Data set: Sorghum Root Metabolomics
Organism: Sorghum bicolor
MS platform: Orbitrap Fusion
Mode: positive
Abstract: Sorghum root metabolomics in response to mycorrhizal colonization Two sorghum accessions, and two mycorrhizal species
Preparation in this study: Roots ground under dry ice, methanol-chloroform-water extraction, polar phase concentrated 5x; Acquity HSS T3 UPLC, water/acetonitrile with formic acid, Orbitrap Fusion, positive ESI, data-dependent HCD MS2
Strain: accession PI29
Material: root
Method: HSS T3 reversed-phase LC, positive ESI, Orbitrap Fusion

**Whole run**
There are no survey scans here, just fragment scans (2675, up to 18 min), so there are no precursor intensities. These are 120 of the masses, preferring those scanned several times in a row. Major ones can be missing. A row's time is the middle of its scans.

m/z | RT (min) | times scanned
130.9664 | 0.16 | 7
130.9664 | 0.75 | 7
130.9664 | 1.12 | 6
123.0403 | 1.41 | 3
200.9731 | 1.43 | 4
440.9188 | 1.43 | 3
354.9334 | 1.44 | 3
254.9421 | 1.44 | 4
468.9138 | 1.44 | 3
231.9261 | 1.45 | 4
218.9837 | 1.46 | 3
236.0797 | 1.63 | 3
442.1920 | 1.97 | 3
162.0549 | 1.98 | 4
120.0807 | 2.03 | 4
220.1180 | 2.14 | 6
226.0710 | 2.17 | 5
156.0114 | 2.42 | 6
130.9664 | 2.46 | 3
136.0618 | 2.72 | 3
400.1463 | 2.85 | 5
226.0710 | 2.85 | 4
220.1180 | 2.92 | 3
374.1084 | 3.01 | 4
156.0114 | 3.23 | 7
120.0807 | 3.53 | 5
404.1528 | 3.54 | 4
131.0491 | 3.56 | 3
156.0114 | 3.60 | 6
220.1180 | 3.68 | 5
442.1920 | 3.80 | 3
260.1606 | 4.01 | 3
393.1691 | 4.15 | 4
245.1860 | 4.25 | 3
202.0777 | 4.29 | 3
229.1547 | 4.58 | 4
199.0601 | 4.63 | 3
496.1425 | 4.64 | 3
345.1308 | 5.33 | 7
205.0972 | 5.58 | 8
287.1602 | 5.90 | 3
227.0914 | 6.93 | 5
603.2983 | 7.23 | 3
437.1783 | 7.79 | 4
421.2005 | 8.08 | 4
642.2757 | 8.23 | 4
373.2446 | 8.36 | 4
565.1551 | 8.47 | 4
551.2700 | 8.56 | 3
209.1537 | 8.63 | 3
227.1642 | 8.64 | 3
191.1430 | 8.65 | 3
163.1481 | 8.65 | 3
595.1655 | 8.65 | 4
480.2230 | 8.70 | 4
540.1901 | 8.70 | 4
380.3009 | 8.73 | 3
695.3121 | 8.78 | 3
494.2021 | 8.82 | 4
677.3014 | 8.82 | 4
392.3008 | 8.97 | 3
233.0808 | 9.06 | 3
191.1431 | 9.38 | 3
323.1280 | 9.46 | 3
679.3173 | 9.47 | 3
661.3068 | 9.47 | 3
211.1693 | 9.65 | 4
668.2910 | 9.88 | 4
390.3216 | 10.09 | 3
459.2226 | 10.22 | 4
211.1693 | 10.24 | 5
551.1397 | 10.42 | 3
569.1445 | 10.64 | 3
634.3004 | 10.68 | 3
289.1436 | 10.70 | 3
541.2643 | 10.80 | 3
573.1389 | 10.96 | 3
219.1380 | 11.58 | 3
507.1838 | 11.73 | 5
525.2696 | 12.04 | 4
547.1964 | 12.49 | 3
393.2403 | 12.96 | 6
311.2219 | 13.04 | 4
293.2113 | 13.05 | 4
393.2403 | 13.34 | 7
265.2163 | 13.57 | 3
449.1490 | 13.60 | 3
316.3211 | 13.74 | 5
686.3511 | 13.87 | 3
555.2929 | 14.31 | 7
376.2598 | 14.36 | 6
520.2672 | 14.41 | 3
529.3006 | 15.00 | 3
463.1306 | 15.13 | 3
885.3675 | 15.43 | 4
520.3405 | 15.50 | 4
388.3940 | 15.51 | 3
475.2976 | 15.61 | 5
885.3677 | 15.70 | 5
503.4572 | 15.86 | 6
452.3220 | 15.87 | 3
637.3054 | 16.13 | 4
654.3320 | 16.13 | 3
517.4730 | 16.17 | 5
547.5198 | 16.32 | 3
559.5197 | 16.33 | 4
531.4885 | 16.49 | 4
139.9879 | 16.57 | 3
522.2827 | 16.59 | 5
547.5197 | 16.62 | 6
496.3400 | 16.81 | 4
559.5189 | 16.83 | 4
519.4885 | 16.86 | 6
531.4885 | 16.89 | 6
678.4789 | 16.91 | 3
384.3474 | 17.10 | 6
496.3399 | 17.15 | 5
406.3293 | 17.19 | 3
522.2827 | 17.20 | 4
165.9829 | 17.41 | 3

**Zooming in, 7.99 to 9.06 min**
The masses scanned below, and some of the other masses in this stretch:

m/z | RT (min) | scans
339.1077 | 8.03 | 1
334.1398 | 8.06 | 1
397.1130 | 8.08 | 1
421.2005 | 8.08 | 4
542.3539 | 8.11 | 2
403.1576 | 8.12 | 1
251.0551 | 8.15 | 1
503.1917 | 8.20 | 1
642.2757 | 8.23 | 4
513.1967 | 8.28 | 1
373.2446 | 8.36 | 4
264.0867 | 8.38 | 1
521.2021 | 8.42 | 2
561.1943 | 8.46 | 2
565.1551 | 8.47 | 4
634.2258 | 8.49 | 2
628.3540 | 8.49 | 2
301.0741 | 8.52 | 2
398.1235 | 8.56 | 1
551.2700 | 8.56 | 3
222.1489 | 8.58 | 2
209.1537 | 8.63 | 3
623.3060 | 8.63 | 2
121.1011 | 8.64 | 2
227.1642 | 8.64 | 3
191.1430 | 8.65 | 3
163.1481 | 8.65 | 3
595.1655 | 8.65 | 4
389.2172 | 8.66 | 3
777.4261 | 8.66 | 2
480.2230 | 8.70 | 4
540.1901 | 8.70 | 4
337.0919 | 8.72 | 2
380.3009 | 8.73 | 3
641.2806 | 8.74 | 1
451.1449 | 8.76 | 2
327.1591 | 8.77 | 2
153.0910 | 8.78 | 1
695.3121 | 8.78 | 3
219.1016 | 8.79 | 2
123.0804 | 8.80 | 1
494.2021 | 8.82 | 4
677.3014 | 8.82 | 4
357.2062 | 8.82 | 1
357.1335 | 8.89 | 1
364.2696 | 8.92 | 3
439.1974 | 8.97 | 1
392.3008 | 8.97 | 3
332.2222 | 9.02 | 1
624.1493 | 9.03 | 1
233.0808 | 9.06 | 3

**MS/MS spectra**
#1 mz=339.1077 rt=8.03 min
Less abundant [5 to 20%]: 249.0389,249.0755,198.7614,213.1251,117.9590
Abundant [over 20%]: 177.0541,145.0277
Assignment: Ion formula C16H19O8+; adduct and structure open. Estimated probability 0.99.
Assigned peaks:
- 249.0755: C13H13O5+ (C3H6O3 lost)
- 249.0389: C12H9O6+ (C4H10O2 lost)
- 177.0541: C10H9O3+
- 145.0277: C9H5O2+

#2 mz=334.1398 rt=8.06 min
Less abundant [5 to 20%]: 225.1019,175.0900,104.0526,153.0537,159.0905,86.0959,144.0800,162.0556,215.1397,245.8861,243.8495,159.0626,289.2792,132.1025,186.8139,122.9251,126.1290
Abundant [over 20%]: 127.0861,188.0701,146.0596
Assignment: [M+H]+ of C16H19N3O5; a weak lead is Golotimod, NC(CCC(=O)NC(Cc1c[nH]c2ccccc12)C(=O)O)C(=O)O or something close to it. Estimated probability 0.56.
Possible structures for C16H19N3O5 [M+H]+ (probability):
- Golotimod, NC(CCC(=O)NC(Cc1c[nH]c2ccccc12)C(=O)O)C(=O)O (33%)
- O=C(CCCC(=O)NC(Cc1c[nH]c2ccccc12)C(=O)O)NO (4%)
- not listed (63%)
Assigned peaks:
- 225.1019: C14H13N2O+
- 188.0701: C11H10NO2+
- 159.0905: C10H11N2+
- 153.0537: C8H9O3+
- 146.0596: C9H8NO+
- 144.0800: C10H10N+
- 127.0861: C6H11N2O+
- 86.0959: C5H12N+

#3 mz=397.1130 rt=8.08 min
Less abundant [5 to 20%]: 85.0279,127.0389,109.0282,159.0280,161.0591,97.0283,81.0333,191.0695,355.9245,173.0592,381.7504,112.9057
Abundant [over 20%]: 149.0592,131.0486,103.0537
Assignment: Ion C18H21O10+, likely [M+H]+ of C18H20O10; structure open. Estimated probability 0.75.
Possible structures for C18H20O10 [M+H]+ (probability):
- O=C(O)CC(=O)OCC1OC(OC(=O)C=Cc2ccccc2)C(O)C(O)C1O (in silico) (17%)
- not listed (83%)
Assigned peaks:
- 191.0695: C11H11O3+
- 173.0592: C11H9O2+
- 161.0591: C10H9O2+
- 159.0280: C6H7O5+
- 149.0592: C9H9O2+
- 131.0486: C9H7O+
- 127.0389: C6H7O3+
- 109.0282: C6H5O2+
- 103.0537: C8H7+
- 97.0283: C5H5O2+
- 85.0279: C4H5O2+
- 81.0333: C5H5O+

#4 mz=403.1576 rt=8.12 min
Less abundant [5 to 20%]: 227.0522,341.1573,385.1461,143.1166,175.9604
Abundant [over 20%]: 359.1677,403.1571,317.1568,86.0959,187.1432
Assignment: Level 4: C21H24FN2O3P | [M+H]+.
Assigned peaks:
- 403.1571: C21H25FN2O3P+ precursor
- 86.0959: C5H12N+

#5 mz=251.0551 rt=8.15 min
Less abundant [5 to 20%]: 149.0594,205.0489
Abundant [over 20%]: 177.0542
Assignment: Ion C12H11O6+, likely [M+H]+ of C12H10O6; structure open. Estimated probability 0.89.
Possible structures for C12H10O6 [M+H]+ (probability):
- (8-hydroxy-6-methoxy-1-oxoisochromen-3-yl)methyl formate, COc1cc(O)c2c(=O)oc(COC=O)cc2c1 (16%)
- 7-ethyl-3,5,6,8-tetrahydroxynaphthalene-1,2-dione, CCc1c(O)c(O)c2c(c1O)C(=O)C(=O)C(O)=C2 (6%)
- 2-(8-hydroxy-6-methoxy-1-oxo-1H-isochromen-3-yl)acetic acid, COc1cc(O)c2c(=O)oc(CC(=O)O)cc2c1 (4%)
- not listed (74%)
Assigned peaks:
- 205.0489: C11H9O4+ (CH2O2 lost)
- 177.0542: C10H9O3+ (C2H2O3 lost)
- 149.0594: C9H9O2+

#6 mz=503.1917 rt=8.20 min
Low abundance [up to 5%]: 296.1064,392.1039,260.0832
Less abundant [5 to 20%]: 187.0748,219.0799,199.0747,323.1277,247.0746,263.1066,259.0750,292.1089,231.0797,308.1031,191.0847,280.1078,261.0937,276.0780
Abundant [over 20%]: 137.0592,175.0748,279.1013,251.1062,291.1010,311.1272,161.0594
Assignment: Ion formula C26H31O10+; adduct and structure open. Estimated probability 1.00.
Assigned peaks:
- 323.1277: C20H19O4+
- 311.1272: C19H19O4+
- 291.1010: C19H15O3+
- 279.1013: C18H15O3+
- 263.1066: C18H15O2+
- 259.0750: C18H11O2+
- 251.1062: C17H15O2+
- 247.0746: C17H11O2+
- 231.0797: C17H11O+
- 219.0799: C16H11O+
- 199.0747: C13H11O2+
- 191.0847: C15H11+
- 187.0748: C12H11O2+
- 175.0748: C11H11O2+
- 161.0594: C10H9O2+
- 137.0592: C8H9O2+

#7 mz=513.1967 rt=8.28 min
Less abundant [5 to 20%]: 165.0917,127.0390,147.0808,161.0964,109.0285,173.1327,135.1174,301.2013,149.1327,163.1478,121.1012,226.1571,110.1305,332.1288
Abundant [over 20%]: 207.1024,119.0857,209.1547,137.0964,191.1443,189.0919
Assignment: Ion formula probably C24H33O12+.

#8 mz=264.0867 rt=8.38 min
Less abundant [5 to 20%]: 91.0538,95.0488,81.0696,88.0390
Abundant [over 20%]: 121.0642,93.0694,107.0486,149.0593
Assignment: Ion formula C13H14NO5+; adduct and structure open. Estimated probability 0.96.
Assigned peaks:
- 149.0593: C9H9O2+
- 121.0642: C8H9O+
- 107.0486: C7H7O+
- 95.0488: C6H7O+
- 93.0694: C7H9+
- 91.0538: C7H7+
- 88.0390: C3H6NO2+
- 81.0696: C6H9+

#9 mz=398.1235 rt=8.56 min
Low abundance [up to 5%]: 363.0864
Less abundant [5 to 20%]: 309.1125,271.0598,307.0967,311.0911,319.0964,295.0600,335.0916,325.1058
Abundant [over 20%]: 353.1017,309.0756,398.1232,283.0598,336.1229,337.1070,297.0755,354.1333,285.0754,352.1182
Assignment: Ion formula C21H20NO7+; adduct and structure open. Estimated probability 0.99.
Assigned peaks:
- 398.1232: C21H20NO7+ precursor
- 354.1333: C20H20NO5+ (CO2 lost)
- 353.1017: C20H17O6+ (CH3NO lost)
- 336.1229: C20H18NO4+ (CH2O3 lost)
- 325.1058: C19H17O5+ (C2H3NO2 lost)
- 311.0911: C18H15O5+ (C3H5NO2 lost)
- 309.0756: C18H13O5+ (C3H7NO2 lost)
- 297.0755: C17H13O5+
- 295.0600: C17H11O5+
- 285.0754: C16H13O5+
- 283.0598: C16H11O5+
- 271.0598: C15H11O5+

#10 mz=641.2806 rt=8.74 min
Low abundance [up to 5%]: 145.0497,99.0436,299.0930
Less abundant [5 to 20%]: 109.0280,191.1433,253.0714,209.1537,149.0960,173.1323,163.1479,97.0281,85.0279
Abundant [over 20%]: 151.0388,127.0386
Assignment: Ion formula C31H45O14+; adduct and structure open. This ion alone may not settle the call. Estimated probability 0.90.
Assigned peaks:
- 209.1537: C13H21O2+
- 191.1433: C13H19O+
- 173.1323: C13H17+
- 163.1479: C12H19+
- 151.0388: C8H7O3+
- 149.0960: C10H13O+
- 145.0497: C6H9O4+
- 127.0386: C6H7O3+
- 109.0280: C6H5O2+
- 99.0436: C5H7O2+
- 97.0281: C5H5O2+
- 85.0279: C4H5O2+

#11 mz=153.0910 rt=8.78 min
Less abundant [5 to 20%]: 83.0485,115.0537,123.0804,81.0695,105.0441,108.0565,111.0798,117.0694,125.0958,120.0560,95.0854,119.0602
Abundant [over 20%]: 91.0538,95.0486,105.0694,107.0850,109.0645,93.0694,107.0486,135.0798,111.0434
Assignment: Ion formula C9H13O2+; adduct and structure open. Estimated probability 1.00.
Assigned peaks:
- 135.0798: C9H11O+ (H2O lost)
- 125.0958: C8H13O+ (CO lost)
- 123.0804: C8H11O+ (CH2O lost)
- 117.0694: C9H9+ (2 H2O lost)
- 111.0798: C7H11O+ (C2H2O lost)
- 111.0434: C6H7O2+ (C3H6 lost)
- 109.0645: C7H9O+ (C2H4O lost)
- 107.0850: C8H11+ (CH2O2 lost)
- 107.0486: C7H7O+ (C2H6O lost)
- 105.0694: C8H9+ (CH4O2 lost)
- 95.0854: C7H11+ (C2H2O2 lost)
- 95.0486: C6H7O+ (C3H6O lost)
- 93.0694: C7H9+ (C2H4O2 lost)
- 91.0538: C7H7+ (C2H6O2 lost)
- 83.0485: C5H7O+ (C4H6O lost)
- 81.0695: C6H9+ (C3H4O2 lost)

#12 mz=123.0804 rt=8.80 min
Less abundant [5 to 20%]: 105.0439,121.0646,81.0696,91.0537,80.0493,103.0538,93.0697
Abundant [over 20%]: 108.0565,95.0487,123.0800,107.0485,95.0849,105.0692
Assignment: Ion formula C8H11O+; adduct and structure open. Estimated probability 1.00.
Assigned peaks:
- 123.0800: C8H11O+ precursor
- 108.0565: C7H8O+•
- 107.0485: C7H7O+ (CH4 lost)
- 105.0692: C8H9+ (H2O lost)
- 95.0849: C7H11+ (CO lost)
- 95.0487: C6H7O+ (C2H4 lost)
- 93.0697: C7H9+ (CH2O lost)
- 91.0537: C7H7+ (CH4O lost)
- 81.0696: C6H9+ (C2H2O lost)

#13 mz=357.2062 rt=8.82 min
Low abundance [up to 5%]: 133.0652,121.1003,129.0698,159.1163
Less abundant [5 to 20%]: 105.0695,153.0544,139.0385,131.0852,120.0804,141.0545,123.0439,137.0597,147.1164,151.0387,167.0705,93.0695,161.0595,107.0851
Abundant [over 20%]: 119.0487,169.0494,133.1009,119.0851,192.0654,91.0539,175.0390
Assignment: Ion formula C22H29O4+; adduct and structure open. Estimated probability 1.00. Likely class: Prenol lipids.
Possible structures for C22H28O4 [M+H]+ (probability):
- C=C1CCCC23OC4=C(CC2(C)C(C)CCC13C)C(=O)C(OC)=CC4=O (6%)
- Neodactyloquinone, C=C1CCCC2C1(C)CCC1(C)CC3=C(OC21C)C(=O)C=C(OC)C3=O (4%)
- C=C1CCCC2=C1C(C)CC(C)C2(C)CC1=C(O)C(=O)C=C(OC)C1=O (4%)
- COC1=CC(=O)C2=C(CC3(C)C(C)CCC45CC4(C)CCCC35O2)C1=O (3%)
- not listed (83%)
Assigned peaks:
- 175.0390: C10H7O3+
- 169.0494: C8H9O4+
- 167.0705: C9H11O3+
- 161.0595: C10H9O2+
- 159.1163: C12H15+
- 153.0544: C8H9O3+
- 151.0387: C8H7O3+
- 147.1164: C11H15+
- 141.0545: C7H9O3+
- 139.0385: C7H7O3+
- 137.0597: C8H9O2+
- 133.1009: C10H13+
- 133.0652: C9H9O+
- 131.0852: C10H11+
- 129.0698: C10H9+
- 123.0439: C7H7O2+
- 121.1003: C9H13+
- 119.0851: C9H11+
- 119.0487: C8H7O+
- 107.0851: C8H11+
- 105.0695: C8H9+
- 93.0695: C7H9+
- 91.0539: C7H7+

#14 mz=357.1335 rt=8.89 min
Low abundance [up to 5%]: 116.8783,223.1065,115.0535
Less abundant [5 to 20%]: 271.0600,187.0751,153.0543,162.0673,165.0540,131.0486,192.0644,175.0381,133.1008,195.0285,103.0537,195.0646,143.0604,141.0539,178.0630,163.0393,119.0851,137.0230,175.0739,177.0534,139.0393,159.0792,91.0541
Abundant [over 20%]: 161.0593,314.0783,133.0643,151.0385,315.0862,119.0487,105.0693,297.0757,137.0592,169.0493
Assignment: Ion formula C20H21O6+; adduct and structure open. Estimated probability 0.99.
Assigned peaks:
- 315.0862: C17H15O6+ (C3H6 lost)
- 314.0783: C17H14O6+•
- 297.0757: C17H13O5+ (C3H8O lost)
- 271.0600: C15H11O5+ (C5H10O lost)
- 195.0646: C10H11O4+
- 195.0285: C9H7O5+
- 187.0751: C12H11O2+
- 177.0534: C10H9O3+
- 175.0739: C11H11O2+
- 175.0381: C10H7O3+
- 169.0493: C8H9O4+
- 165.0540: C9H9O3+
- 163.0393: C9H7O3+
- 162.0673: C10H10O2+•
- 161.0593: C10H9O2+
- 159.0792: C11H11O+
- 153.0543: C8H9O3+
- 151.0385: C8H7O3+
- 141.0539: C7H9O3+
- 139.0393: C7H7O3+
- 137.0592: C8H9O2+
- 137.0230: C7H5O3+
- 133.1008: C10H13+
- 133.0643: C9H9O+
- 131.0486: C9H7O+
- 119.0851: C9H11+
- 119.0487: C8H7O+
- 115.0535: C9H7+
- 105.0693: C8H9+
- 103.0537: C8H7+
- 91.0541: C7H7+

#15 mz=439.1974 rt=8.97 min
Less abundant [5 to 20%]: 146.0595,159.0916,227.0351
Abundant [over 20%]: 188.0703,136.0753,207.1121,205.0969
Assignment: Ion C23H27N4O5+, likely [M+H]+ of C23H26N4O5; structure open. Estimated probability 0.98. Likely class: Polypeptides.
Possible structures for C23H26N4O5 [M+H]+ (probability):
- CC(N)C(=O)NC(Cc1ccc(O)cc1)C(=O)NC(Cc1c[nH]c2ccccc12)C(=O)O (44%)
- not listed (56%)
Assigned peaks:
- 207.1121: C11H15N2O2+
- 205.0969: C11H13N2O2+
- 188.0703: C11H10NO2+
- 159.0916: C10H11N2+
- 146.0595: C9H8NO+
- 136.0753: C8H10NO+

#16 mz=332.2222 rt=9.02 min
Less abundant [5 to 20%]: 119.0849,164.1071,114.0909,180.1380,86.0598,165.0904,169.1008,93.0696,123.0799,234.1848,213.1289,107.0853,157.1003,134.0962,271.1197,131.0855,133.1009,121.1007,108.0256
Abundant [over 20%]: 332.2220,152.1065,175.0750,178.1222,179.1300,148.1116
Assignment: Ion formula C20H30NO3+; adduct and structure open. Estimated probability 0.99.
Assigned peaks:
- 332.2220: C20H30NO3+ precursor
- 234.1848: C15H24NO+ (C5H6O2 lost)
- 180.1380: C11H18NO+
- 179.1300: C11H17NO+•
- 178.1222: C11H16NO+
- 175.0750: C11H11O2+
- 169.1008: C13H13+
- 165.0904: C10H13O2+
- 164.1071: C10H14NO+
- 157.1003: C12H13+
- 152.1065: C9H14NO+
- 148.1116: C10H14N+
- 134.0962: C9H12N+
- 133.1009: C10H13+
- 131.0855: C10H11+
- 123.0799: C8H11O+
- 121.1007: C9H13+
- 119.0849: C9H11+
- 114.0909: C6H12NO+
- 107.0853: C8H11+
- 93.0696: C7H9+
- 86.0598: C4H8NO+

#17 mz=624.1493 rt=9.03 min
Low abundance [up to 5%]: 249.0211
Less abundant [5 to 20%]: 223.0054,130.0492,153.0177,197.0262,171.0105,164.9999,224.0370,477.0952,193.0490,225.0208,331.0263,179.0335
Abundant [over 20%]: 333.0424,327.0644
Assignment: Ion formula C26H30N3O13S+; adduct and structure open. Estimated probability 0.95. Likely class: Carboxylic acids and derivatives.
Assigned peaks:
- 477.0952: C21H21N2O9S+
- 331.0263: C16H11O6S+
- 249.0211: C12H9O4S+
- 225.0208: C10H9O4S+
- 224.0370: C10H10NO3S+
- 223.0054: C10H7O4S+
- 197.0262: C9H9O3S+
- 193.0490: C10H9O4+
- 179.0335: C9H7O4+
- 171.0105: C7H7O3S+
- 164.9999: C8H5O2S+
- 153.0177: C7H5O4+
- 130.0492: C5H8NO3+

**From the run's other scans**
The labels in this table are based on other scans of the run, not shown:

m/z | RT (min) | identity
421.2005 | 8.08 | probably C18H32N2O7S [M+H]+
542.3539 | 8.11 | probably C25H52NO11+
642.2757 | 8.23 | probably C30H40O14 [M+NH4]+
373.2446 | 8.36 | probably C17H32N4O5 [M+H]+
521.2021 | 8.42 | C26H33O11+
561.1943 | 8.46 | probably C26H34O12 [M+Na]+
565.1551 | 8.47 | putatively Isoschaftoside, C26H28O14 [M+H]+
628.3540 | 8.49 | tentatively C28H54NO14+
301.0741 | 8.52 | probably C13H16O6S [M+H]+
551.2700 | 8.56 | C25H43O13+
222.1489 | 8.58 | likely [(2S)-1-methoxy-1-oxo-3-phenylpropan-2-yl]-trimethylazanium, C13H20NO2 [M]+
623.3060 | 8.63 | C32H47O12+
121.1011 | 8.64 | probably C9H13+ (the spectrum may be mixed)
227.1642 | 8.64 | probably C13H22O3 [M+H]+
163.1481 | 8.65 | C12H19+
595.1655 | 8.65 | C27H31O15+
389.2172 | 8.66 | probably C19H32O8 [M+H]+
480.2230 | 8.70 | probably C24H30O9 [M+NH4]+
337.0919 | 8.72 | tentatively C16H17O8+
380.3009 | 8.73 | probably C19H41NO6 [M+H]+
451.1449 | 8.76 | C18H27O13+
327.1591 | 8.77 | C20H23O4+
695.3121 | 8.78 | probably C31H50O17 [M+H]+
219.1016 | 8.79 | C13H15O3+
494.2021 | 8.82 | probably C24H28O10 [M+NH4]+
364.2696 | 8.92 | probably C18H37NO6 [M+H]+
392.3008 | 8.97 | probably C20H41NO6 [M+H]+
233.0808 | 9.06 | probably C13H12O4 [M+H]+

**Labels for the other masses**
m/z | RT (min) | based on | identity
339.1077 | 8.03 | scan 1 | C16H19O8+
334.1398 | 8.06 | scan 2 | tentatively Golotimod or an isomer, C16H19N3O5 [M+H]+
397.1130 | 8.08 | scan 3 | probably C18H20O10 [M+H]+
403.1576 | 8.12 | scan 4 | probably C21H24FN2O3P [M+H]+
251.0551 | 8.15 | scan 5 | probably C12H10O6 [M+H]+
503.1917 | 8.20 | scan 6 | C26H31O10+
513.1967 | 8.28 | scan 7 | tentatively C24H33O12+
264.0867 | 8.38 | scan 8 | C13H14NO5+
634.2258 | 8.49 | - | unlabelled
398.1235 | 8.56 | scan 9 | C21H20NO7+
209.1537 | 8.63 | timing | probably [M+H-H2O]+ of the molecule that gives 227.1642 (C13H22O3)
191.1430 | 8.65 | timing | probably [M+H-2H2O]+ of the molecule that gives 227.1642 (C13H22O3)
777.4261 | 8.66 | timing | probably [2M+H]+ of the molecule that gives 389.2172 (C19H32O8)
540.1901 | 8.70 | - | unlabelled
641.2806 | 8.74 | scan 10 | probably C31H45O14+
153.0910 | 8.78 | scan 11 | C9H13O2+
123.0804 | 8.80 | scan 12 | C8H11O+
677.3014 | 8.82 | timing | probably [M+H-H2O]+ of the molecule that gives 695.3121 (C31H50O17)
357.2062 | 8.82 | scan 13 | C22H29O4+
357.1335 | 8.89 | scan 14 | C20H21O6+
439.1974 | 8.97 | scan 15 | probably C23H26N4O5 [M+H]+
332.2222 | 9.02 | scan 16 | C20H30NO3+
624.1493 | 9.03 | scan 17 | C26H30N3O13S+

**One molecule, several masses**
- At 8.64 min, 3 masses probably come from one molecule, C13H22O3: 227.1642 [M+H]+, 209.1537 [M+H-H2O]+ and 191.1430 [M+H-2H2O]+.
- At 8.66 min, 2 masses probably come from one molecule, C19H32O8: 389.2172 [M+H]+ and 777.4261 [2M+H]+.
- At 8.78 min, 2 masses probably come from one molecule, C31H50O17: 695.3121 [M+H]+ and 677.3014 [M+H-H2O]+.